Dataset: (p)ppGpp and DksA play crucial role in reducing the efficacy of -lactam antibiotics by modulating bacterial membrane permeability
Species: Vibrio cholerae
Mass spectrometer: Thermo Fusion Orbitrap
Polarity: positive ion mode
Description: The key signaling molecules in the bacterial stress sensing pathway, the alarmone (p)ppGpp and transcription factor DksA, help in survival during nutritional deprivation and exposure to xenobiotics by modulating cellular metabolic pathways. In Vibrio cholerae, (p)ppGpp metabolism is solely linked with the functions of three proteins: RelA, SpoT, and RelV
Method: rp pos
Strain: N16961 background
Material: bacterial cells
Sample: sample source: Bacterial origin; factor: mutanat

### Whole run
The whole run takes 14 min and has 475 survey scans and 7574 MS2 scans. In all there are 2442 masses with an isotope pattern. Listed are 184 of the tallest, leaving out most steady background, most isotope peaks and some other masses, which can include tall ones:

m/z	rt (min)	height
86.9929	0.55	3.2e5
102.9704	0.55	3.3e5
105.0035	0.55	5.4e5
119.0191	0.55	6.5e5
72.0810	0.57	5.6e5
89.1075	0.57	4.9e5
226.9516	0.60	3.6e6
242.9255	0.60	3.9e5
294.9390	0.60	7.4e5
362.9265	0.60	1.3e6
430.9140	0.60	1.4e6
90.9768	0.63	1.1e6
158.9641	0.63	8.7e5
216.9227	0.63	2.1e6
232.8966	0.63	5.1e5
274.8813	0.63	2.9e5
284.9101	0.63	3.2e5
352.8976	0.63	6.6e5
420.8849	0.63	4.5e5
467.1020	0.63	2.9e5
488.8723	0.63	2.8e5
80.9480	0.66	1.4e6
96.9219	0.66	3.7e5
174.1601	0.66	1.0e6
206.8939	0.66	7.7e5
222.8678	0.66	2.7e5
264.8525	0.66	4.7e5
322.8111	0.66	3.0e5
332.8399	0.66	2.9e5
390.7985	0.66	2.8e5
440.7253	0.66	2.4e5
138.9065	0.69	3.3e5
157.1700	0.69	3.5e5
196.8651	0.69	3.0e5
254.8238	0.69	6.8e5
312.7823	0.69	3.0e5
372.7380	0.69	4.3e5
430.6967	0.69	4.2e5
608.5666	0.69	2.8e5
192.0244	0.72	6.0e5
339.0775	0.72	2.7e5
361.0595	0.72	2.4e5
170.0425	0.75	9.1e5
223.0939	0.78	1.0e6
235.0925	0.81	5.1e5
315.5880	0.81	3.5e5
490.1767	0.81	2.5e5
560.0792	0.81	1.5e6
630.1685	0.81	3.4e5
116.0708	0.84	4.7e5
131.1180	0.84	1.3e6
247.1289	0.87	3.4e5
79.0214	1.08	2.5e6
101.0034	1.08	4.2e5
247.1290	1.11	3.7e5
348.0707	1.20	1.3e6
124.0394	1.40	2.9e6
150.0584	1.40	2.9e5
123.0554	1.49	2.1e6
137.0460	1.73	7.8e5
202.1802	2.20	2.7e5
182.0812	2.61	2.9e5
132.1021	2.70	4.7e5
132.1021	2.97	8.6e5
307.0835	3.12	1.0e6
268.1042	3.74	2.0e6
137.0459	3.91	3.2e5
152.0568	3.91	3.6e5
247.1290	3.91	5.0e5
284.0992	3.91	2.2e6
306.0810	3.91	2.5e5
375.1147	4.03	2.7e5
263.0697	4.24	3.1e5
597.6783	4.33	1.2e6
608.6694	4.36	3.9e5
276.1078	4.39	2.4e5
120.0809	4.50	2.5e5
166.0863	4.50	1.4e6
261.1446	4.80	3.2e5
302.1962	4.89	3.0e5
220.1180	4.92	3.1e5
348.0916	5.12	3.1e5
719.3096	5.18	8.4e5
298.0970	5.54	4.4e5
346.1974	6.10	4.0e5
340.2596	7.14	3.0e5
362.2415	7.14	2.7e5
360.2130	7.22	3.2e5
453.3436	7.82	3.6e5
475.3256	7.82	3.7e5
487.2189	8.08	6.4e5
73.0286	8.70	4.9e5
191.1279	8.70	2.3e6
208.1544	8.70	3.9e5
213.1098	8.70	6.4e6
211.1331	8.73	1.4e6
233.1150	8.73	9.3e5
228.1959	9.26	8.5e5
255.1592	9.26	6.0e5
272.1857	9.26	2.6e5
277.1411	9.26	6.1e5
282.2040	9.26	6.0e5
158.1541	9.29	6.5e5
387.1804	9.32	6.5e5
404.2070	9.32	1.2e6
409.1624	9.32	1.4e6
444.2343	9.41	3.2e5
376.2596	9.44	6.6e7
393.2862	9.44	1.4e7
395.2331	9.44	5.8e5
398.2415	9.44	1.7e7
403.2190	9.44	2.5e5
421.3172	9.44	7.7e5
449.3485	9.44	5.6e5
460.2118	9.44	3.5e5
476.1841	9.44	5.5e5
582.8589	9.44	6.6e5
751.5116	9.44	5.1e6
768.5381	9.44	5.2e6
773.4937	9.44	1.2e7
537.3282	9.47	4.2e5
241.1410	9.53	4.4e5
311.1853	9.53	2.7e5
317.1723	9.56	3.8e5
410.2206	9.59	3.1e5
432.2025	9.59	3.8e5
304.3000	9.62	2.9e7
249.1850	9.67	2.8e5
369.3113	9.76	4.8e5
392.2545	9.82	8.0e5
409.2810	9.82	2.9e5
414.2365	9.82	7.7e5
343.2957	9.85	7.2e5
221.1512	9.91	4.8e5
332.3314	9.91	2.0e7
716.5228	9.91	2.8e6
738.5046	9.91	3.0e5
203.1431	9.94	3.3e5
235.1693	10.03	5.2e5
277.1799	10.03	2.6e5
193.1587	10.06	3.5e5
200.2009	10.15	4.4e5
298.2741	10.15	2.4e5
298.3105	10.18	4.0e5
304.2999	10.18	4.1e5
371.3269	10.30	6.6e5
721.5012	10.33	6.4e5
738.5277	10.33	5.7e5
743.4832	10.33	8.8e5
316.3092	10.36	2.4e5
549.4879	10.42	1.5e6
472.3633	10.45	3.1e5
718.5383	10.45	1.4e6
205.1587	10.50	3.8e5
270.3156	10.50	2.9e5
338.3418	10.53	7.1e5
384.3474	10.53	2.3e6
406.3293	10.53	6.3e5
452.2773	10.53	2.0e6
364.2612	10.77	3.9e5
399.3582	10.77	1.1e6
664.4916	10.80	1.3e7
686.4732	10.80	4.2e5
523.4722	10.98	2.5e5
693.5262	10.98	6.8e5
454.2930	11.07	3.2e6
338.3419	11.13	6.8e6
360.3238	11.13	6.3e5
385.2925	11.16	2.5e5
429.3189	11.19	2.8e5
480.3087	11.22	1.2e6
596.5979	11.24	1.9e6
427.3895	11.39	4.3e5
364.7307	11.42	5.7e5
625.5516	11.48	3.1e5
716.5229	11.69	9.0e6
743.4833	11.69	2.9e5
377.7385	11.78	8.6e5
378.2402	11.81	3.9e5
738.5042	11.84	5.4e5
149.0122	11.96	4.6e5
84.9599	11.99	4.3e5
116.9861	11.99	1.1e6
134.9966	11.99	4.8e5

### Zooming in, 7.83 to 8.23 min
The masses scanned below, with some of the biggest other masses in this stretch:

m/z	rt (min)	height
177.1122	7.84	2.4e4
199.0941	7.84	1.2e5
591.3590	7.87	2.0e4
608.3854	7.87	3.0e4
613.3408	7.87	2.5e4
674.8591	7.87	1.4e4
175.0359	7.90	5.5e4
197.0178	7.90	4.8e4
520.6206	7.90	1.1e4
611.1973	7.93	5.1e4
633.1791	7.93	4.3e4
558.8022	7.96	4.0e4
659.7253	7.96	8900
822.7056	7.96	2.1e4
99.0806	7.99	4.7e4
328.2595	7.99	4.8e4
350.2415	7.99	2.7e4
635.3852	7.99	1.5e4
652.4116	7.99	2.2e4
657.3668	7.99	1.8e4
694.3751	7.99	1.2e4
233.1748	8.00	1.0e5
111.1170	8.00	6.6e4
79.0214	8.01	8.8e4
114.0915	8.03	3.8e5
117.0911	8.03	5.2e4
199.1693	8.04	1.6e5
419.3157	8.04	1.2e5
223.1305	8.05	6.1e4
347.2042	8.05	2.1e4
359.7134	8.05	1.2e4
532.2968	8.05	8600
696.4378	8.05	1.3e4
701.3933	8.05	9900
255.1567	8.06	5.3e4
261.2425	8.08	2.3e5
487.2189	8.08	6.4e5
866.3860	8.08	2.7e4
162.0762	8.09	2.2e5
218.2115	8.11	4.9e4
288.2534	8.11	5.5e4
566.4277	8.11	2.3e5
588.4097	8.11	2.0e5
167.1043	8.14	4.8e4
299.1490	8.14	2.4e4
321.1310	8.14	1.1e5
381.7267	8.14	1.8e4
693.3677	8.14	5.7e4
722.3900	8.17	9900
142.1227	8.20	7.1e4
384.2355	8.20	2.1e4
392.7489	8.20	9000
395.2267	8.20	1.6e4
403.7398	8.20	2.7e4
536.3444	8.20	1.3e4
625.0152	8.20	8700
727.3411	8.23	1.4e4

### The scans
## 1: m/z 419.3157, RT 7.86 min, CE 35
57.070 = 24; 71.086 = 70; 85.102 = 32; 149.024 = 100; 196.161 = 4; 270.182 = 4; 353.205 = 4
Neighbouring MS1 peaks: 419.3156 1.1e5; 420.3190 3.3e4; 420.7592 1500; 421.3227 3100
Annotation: Formula C26H42O4 ([M+H]+), rings plus double bonds: 6. No structure assigned.
Peaks: 57.070 C4H9+; 71.086 C5H11+; 85.102 C6H13+; 149.024 C8H5O3+

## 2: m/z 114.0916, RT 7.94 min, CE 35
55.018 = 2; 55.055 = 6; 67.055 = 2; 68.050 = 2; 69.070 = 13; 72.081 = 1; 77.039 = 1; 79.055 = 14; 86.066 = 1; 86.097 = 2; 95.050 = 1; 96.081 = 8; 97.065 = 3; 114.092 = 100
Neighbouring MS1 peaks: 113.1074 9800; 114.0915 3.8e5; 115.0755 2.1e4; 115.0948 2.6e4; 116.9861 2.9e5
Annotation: Composition C6H12NO+; not identified further.
Peaks: 55.018 C3H3O+ loss of C3H9N; 55.055 C4H7+ loss of C2H5NO; 67.055 C5H7+ loss of CH5NO; 68.050 C4H6N+ loss of C2H6O; 69.070 C5H9+ loss of CH3NO; 72.081 C4H10N+ loss of C2H2O; 79.055 C6H7+ loss of H2O + NH3; 86.097 C5H12N+ loss of CO; 96.081 C6H10N+ loss of H2O; 97.065 C6H9O+ loss of NH3; 114.092 C6H12NO+ precursor

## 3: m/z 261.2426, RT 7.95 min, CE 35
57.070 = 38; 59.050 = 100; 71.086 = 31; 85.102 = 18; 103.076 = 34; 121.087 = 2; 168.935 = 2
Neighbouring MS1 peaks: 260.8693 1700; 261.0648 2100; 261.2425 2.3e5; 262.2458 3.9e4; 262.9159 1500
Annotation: Ion C15H33O3+, likely [M+H]+ of C15H32O3; structure open. Class: Organooxygen compounds.
Peaks: 57.070 C4H9+; 59.050 C3H7O+; 71.086 C5H11+; 85.102 C6H13+; 103.076 C5H11O2+
Ranked candidates for C15H32O3 [M+H]+: 1-[2-(2-methoxyethoxy)ethoxy]decane, CCCCCCCCCCOCCOCCOC: 0.45; other: 0.55

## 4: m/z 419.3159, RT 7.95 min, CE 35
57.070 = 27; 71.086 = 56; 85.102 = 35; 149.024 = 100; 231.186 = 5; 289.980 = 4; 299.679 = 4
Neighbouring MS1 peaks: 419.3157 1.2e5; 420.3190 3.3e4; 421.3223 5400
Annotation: Level 4: C26H42O4 | [M+H]+.
Peaks: 57.070 C4H9+; 71.086 C5H11+; 85.102 C6H13+; 149.024 C8H5O3+

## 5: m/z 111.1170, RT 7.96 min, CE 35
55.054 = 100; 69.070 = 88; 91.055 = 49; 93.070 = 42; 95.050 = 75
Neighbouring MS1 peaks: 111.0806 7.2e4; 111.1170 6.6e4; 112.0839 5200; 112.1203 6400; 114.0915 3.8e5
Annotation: Composition C8H15+; not identified further.
Peaks: 55.054 C4H7+ loss of C4H8; 69.070 C5H9+ loss of C3H6

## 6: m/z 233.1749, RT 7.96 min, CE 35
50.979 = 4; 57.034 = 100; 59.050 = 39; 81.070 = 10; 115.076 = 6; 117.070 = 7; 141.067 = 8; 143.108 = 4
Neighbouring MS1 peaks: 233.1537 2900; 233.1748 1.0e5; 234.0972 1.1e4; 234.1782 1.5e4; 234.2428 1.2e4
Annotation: Composition C12H25O4+; not identified further.
Peaks: 57.034 C3H5O+; 59.050 C3H7O+; 81.070 C6H9+; 115.076 C6H11O2+; 117.070 C9H9+; 143.108 C8H15O2+ loss of C4H10O2
Ranked candidates: C=CCOCC(C)OCC(C)OCC(C)O as [M+H]+: 0.05; Tetrapropylene glycol, CC(O)COC(C)COC(C)COC(C)CO as [M+H-H2O]+: 0.05; other: 0.90

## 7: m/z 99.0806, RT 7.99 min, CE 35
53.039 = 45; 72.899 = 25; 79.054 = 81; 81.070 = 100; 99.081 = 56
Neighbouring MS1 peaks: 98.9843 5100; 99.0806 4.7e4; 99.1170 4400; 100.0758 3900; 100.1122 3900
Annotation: Ion C6H11O+, likely [M+H]+ of C6H10O; structure open.
Peaks: 53.039 C4H5+ loss of C2H6O; 81.070 C6H9+ loss of H2O; 99.081 C6H11O+ precursor
Ranked candidates for C6H10O [M+H]+: Methylpentynol, C#CC(C)(O)CC: 0.17; Cyclohexanone, O=C1CCCCC1: 0.06; 1-cyclobutylethanone, CC(=O)C1CCC1: 0.05; other: 0.72

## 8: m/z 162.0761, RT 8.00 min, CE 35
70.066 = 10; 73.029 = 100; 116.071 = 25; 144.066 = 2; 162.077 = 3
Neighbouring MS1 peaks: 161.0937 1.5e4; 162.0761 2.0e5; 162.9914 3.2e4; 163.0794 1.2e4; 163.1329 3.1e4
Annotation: Composition C6H12NO4+; not identified further.
Peaks: 70.066 C4H8N+ loss of C2H4O4; 73.029 C3H5O2+ loss of C3H7NO2; 116.071 C5H10NO2+ loss of CH2O2; 162.077 C6H12NO4+ precursor

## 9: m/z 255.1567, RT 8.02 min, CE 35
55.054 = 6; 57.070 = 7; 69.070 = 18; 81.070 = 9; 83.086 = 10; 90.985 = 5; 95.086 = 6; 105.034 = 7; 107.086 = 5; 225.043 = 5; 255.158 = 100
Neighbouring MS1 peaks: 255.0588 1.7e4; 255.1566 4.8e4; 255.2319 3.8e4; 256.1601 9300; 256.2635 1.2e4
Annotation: Composition C12H24NaO4+; not identified further. Another ion of the same compound would help confirm this.
Peaks: 55.054 C4H7+; 57.070 C4H9+; 69.070 C5H9+; 81.070 C6H9+; 83.086 C6H11+; 95.086 C7H11+; 107.086 C8H11+; 255.158 C12H24NaO4+ precursor

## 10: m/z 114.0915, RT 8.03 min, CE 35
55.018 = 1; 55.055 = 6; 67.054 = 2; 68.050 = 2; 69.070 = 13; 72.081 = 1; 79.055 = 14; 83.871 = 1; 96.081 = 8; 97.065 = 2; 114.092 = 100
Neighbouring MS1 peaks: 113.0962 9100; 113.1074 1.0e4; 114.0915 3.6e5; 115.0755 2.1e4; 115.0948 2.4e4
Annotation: Composition C6H12NO+; not identified further.
Peaks: 55.018 C3H3O+ loss of C3H9N; 55.055 C4H7+ loss of C2H5NO; 67.054 C5H7+ loss of CH5NO; 68.050 C4H6N+ loss of C2H6O; 69.070 C5H9+ loss of CH3NO; 72.081 C4H10N+ loss of C2H2O; 79.055 C6H7+ loss of H2O + NH3; 96.081 C6H10N+ loss of H2O; 97.065 C6H9O+ loss of NH3; 114.092 C6H12NO+ precursor

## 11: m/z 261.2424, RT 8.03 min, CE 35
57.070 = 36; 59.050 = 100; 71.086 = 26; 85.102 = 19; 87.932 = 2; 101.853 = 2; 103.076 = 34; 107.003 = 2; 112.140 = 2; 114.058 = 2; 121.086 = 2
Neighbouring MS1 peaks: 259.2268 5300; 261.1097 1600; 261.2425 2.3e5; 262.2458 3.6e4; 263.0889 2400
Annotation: Ion C15H33O3+, likely [M+H]+ of C15H32O3; structure open. Class: Organooxygen compounds.
Peaks: 57.070 C4H9+; 59.050 C3H7O+; 71.086 C5H11+; 85.102 C6H13+; 103.076 C5H11O2+
Ranked candidates for C15H32O3 [M+H]+: 1-[2-(2-methoxyethoxy)ethoxy]decane, CCCCCCCCCCOCCOCCOC: 0.45; other: 0.55

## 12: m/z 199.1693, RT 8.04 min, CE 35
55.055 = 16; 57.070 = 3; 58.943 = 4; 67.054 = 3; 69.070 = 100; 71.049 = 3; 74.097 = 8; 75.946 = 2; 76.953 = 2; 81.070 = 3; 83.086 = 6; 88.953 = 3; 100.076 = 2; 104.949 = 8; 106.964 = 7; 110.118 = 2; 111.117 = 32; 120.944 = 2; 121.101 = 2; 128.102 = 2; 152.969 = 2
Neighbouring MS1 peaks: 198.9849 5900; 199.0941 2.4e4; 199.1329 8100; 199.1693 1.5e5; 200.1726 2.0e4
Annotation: Composition C12H23O2+; not identified further.
Peaks: 55.055 C4H7+; 69.070 C5H9+; 83.086 C6H11+; 111.117 C8H15+ loss of C4H8O2

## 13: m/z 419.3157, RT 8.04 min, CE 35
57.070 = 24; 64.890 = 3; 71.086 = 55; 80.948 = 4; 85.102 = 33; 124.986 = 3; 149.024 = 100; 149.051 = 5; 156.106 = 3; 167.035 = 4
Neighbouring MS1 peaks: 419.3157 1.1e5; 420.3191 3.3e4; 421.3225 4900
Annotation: C26H43O4+ fits the precursor's mass; [M+H]+ of C26H42O4. Structure not assigned.
Peaks: 57.070 C4H9+; 71.086 C5H11+; 85.102 C6H13+; 149.024 C8H5O3+

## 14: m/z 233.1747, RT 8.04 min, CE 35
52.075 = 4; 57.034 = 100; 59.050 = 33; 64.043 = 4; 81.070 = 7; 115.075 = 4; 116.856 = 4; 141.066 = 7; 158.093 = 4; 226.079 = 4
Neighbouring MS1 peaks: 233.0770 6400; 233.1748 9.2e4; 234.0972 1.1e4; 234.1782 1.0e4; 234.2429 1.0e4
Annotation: Composition C12H25O4+; not identified further.
Peaks: 57.034 C3H5O+; 59.050 C3H7O+; 81.070 C6H9+
Ranked candidates: C=CCOCC(C)OCC(C)OCC(C)O as [M+H]+: 0.05; Tetrapropylene glycol, CC(O)COC(C)COC(C)COC(C)CO as [M+H-H2O]+: 0.05; other: 0.90

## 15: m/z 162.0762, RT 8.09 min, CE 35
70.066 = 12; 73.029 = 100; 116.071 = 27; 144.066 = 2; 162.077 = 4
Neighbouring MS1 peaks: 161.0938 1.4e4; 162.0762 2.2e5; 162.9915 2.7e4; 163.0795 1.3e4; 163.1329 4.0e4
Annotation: Composition C6H12NO4+; not identified further.
Peaks: 70.066 C4H8N+ loss of C2H4O4; 73.029 C3H5O2+ loss of C3H7NO2; 116.071 C5H10NO2+ loss of CH2O2; 162.077 C6H12NO4+ precursor

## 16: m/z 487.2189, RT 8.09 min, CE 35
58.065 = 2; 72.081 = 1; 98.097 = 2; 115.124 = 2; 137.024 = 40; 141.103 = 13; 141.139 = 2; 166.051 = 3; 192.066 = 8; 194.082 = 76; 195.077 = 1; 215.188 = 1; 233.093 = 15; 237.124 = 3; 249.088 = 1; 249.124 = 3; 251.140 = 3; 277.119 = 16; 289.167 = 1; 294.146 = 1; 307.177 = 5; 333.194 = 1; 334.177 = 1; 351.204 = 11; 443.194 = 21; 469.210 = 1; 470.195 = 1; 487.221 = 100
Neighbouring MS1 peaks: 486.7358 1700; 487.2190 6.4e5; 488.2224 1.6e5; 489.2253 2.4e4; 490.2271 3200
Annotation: Ion C24H31N4O7+, likely [M+H]+ of C24H30N4O7; structure open. Class: Benzene and substituted derivatives.
Peaks: 137.024 C7H5O3+; 141.103 C7H13N2O+; 166.051 C8H8NO3+; 192.066 C10H10NO3+; 194.082 C10H12NO3+; 233.093 C12H13N2O3+; 251.140 C13H19N2O3+; 277.119 C14H17N2O4+; 351.204 C17H27N4O4+; 443.194 C22H27N4O6+ loss of C2H4O; 487.221 C24H31N4O7+ precursor
Ranked candidates: CC1OC(c2cccc(O)c2O)=NC1C(=O)NCCCNCCCNC(=O)c1cccc(O)c1O as [M+H]+ (in silico): 0.19; CC(O)C(NC(=O)c1cccc(O)c1O)C(=O)NCCCNCCCNC(=O)c1cccc(O)c1O as [M+H-H2O]+: 0.06; other: 0.75

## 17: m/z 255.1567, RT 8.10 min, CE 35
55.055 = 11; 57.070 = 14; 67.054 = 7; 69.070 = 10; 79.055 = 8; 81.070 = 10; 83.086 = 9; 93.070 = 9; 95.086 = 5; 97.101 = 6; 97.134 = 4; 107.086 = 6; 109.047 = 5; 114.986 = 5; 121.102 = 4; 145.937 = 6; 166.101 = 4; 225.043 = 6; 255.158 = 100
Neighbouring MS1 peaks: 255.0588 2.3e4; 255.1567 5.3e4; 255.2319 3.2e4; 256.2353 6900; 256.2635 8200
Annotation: Composition C12H24NaO4+; not identified further. Another ion of the same compound would help confirm this.
Peaks: 55.055 C4H7+; 57.070 C4H9+; 67.054 C5H7+; 69.070 C5H9+; 79.055 C6H7+; 81.070 C6H9+; 83.086 C6H11+; 93.070 C7H9+; 95.086 C7H11+; 97.101 C7H13+; 107.086 C8H11+; 121.102 C9H13+; 255.158 C12H24NaO4+ precursor

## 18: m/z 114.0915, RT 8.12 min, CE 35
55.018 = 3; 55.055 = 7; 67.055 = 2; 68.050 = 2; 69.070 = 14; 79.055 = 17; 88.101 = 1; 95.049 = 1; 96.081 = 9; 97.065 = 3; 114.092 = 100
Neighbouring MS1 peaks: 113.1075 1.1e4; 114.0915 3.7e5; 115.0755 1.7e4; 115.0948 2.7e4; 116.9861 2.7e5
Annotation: Composition C6H12NO+; not identified further.
Peaks: 55.018 C3H3O+ loss of C3H9N; 55.055 C4H7+ loss of C2H5NO; 67.055 C5H7+ loss of CH5NO; 68.050 C4H6N+ loss of C2H6O; 69.070 C5H9+ loss of CH3NO; 79.055 C6H7+ loss of H2O + NH3; 96.081 C6H10N+ loss of H2O; 97.065 C6H9O+ loss of NH3; 114.092 C6H12NO+ precursor

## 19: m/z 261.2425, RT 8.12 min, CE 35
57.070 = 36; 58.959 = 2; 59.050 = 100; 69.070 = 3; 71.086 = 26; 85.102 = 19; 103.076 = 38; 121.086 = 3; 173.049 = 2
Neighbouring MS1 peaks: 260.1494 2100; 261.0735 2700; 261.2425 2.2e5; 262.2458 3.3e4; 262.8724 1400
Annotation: Ion C15H33O3+, likely [M+H]+ of C15H32O3; structure open. Class: Organooxygen compounds.
Peaks: 57.070 C4H9+; 59.050 C3H7O+; 71.086 C5H11+; 85.102 C6H13+; 103.076 C5H11O2+
Ranked candidates for C15H32O3 [M+H]+: 1-[2-(2-methoxyethoxy)ethoxy]decane, CCCCCCCCCCOCCOCCOC: 0.45; other: 0.55

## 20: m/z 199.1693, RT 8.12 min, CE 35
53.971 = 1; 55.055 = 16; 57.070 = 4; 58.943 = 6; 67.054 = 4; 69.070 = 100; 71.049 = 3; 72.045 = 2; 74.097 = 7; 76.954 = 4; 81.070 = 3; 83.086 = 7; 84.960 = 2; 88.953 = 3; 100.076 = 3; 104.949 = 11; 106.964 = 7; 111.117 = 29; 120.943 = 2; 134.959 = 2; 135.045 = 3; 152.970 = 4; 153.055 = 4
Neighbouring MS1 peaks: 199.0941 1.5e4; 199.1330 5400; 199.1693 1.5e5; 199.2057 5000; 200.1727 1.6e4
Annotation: Composition C12H23O2+; not identified further.
Peaks: 55.055 C4H7+; 67.054 C5H7+; 69.070 C5H9+; 83.086 C6H11+; 111.117 C8H15+ loss of C4H8O2

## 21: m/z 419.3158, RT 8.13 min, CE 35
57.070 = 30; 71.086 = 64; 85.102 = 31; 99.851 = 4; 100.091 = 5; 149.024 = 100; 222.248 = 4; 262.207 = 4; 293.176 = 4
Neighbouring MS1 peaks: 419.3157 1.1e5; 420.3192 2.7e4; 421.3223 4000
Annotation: Ion C26H43O4+; neutral C26H42O4, RDBE 6; structure open.
Peaks: 57.070 C4H9+; 71.086 C5H11+; 85.102 C6H13+; 149.024 C8H5O3+; 293.176 C17H25O4+

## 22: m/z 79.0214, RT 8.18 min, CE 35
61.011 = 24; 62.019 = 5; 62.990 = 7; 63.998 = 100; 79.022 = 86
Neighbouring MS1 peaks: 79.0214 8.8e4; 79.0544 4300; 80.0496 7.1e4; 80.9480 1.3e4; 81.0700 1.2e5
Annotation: [M+H]+ of C2H6OS: Dimethyl sulfoxide, C[S+](C)[O-].
Peaks: 61.011 C2H5S+ loss of H2O; 62.990 CH3OS+ loss of CH4; 79.022 C2H7OS+ precursor
Ranked candidates for C2H6OS [M+H]+: Dimethyl sulfoxide, C[S+](C)[O-]: 0.90; other: 0.10

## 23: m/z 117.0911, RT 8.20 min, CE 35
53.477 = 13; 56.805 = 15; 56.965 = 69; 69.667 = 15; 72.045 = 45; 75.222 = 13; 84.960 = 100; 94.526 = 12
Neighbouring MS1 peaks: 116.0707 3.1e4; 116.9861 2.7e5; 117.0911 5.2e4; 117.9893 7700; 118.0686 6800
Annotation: Ion C6H13O2+, likely [M+H]+ of C6H12O2; structure open. Much of the strong signal is not assigned to this ion. The spectrum may be mixed.

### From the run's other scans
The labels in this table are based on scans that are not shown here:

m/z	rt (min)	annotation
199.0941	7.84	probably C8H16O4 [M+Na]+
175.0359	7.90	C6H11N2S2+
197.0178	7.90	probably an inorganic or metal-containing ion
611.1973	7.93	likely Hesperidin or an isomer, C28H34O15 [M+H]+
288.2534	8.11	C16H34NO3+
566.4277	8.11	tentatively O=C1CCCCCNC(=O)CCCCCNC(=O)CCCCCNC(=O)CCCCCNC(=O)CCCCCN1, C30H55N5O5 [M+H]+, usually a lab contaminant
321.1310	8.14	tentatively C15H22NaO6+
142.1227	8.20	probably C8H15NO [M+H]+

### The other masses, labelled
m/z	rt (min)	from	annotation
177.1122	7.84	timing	probably [M+H]+ of the molecule that gives 199.0941 (C8H16O4)
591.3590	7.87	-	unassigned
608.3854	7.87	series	probably a PEG-type polymer or detergent, one of a series 44.026 Da apart in neutral mass
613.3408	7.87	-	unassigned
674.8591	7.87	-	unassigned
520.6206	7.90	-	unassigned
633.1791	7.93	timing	probably [M+Na]+ of the molecule that gives 611.1973 (likely Hesperidin or an isomer)
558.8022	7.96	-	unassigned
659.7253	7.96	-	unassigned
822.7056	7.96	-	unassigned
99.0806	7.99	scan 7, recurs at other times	probably C6H10O [M+H]+ (perhaps background, or a peak's tail)
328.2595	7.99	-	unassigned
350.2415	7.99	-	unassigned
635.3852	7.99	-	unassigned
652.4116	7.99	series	probably a PEG-type polymer or detergent, one of a series 44.026 Da apart in neutral mass
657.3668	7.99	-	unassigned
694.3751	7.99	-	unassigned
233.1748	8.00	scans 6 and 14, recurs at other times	C12H25O4+ (perhaps background, or a peak's tail)
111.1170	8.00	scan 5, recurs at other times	C8H15+ (perhaps background, or a peak's tail)
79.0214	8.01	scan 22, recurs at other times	Dimethyl sulfoxide, C2H6OS [M+H]+, usually a lab contaminant (perhaps background, or a peak's tail)
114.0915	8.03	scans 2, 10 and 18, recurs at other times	C6H12NO+ (perhaps background, or a peak's tail)
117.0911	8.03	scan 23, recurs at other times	probably C6H12O2 [M+H]+ (the spectrum may be mixed) (perhaps background, or a peak's tail)
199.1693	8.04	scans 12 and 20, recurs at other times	C12H23O2+ (perhaps background, or a peak's tail)
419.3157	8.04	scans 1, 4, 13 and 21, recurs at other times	probably C26H42O4 [M+H]+ (perhaps background, or a peak's tail)
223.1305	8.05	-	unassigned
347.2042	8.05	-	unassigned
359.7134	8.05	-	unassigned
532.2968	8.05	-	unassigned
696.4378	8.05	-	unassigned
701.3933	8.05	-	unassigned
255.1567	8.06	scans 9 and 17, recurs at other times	probably C12H24NaO4+ (perhaps background, or a peak's tail)
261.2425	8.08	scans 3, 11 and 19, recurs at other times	probably C15H32O3 [M+H]+ (perhaps background, or a peak's tail)
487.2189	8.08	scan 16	probably C24H30N4O7 [M+H]+
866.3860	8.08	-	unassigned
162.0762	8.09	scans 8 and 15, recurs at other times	C6H12NO4+ (perhaps background, or a peak's tail)
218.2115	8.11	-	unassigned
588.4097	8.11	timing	probably [M+Na]+ of the molecule that gives 566.4277 (C30H55N5O5), usually a lab contaminant
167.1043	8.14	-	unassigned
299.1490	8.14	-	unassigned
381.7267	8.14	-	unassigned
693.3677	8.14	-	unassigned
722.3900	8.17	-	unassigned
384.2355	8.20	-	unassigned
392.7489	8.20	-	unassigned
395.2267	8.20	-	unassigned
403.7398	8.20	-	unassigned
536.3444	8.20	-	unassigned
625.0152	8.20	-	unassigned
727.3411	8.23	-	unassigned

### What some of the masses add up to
- At 7.84 min, 2 masses probably come from one molecule, C8H16O4: 199.0941 [M+Na]+ and 177.1122 [M+H]+.
- At 7.93 min, 2 masses probably come from one molecule, likely Hesperidin or an isomer (C28H34O15): 611.1973 [M+H]+ and 633.1791 [M+Na]+.
- At 8.11 min, 2 masses probably come from one molecule, tentatively O=C1CCCCCNC(=O)CCCCCNC(=O)CCCCCNC(=O)CCCCCNC(=O)CCCCCN1 (C30H55N5O5), usually a lab contaminant: 566.4277 [M+H]+ and 588.4097 [M+Na]+.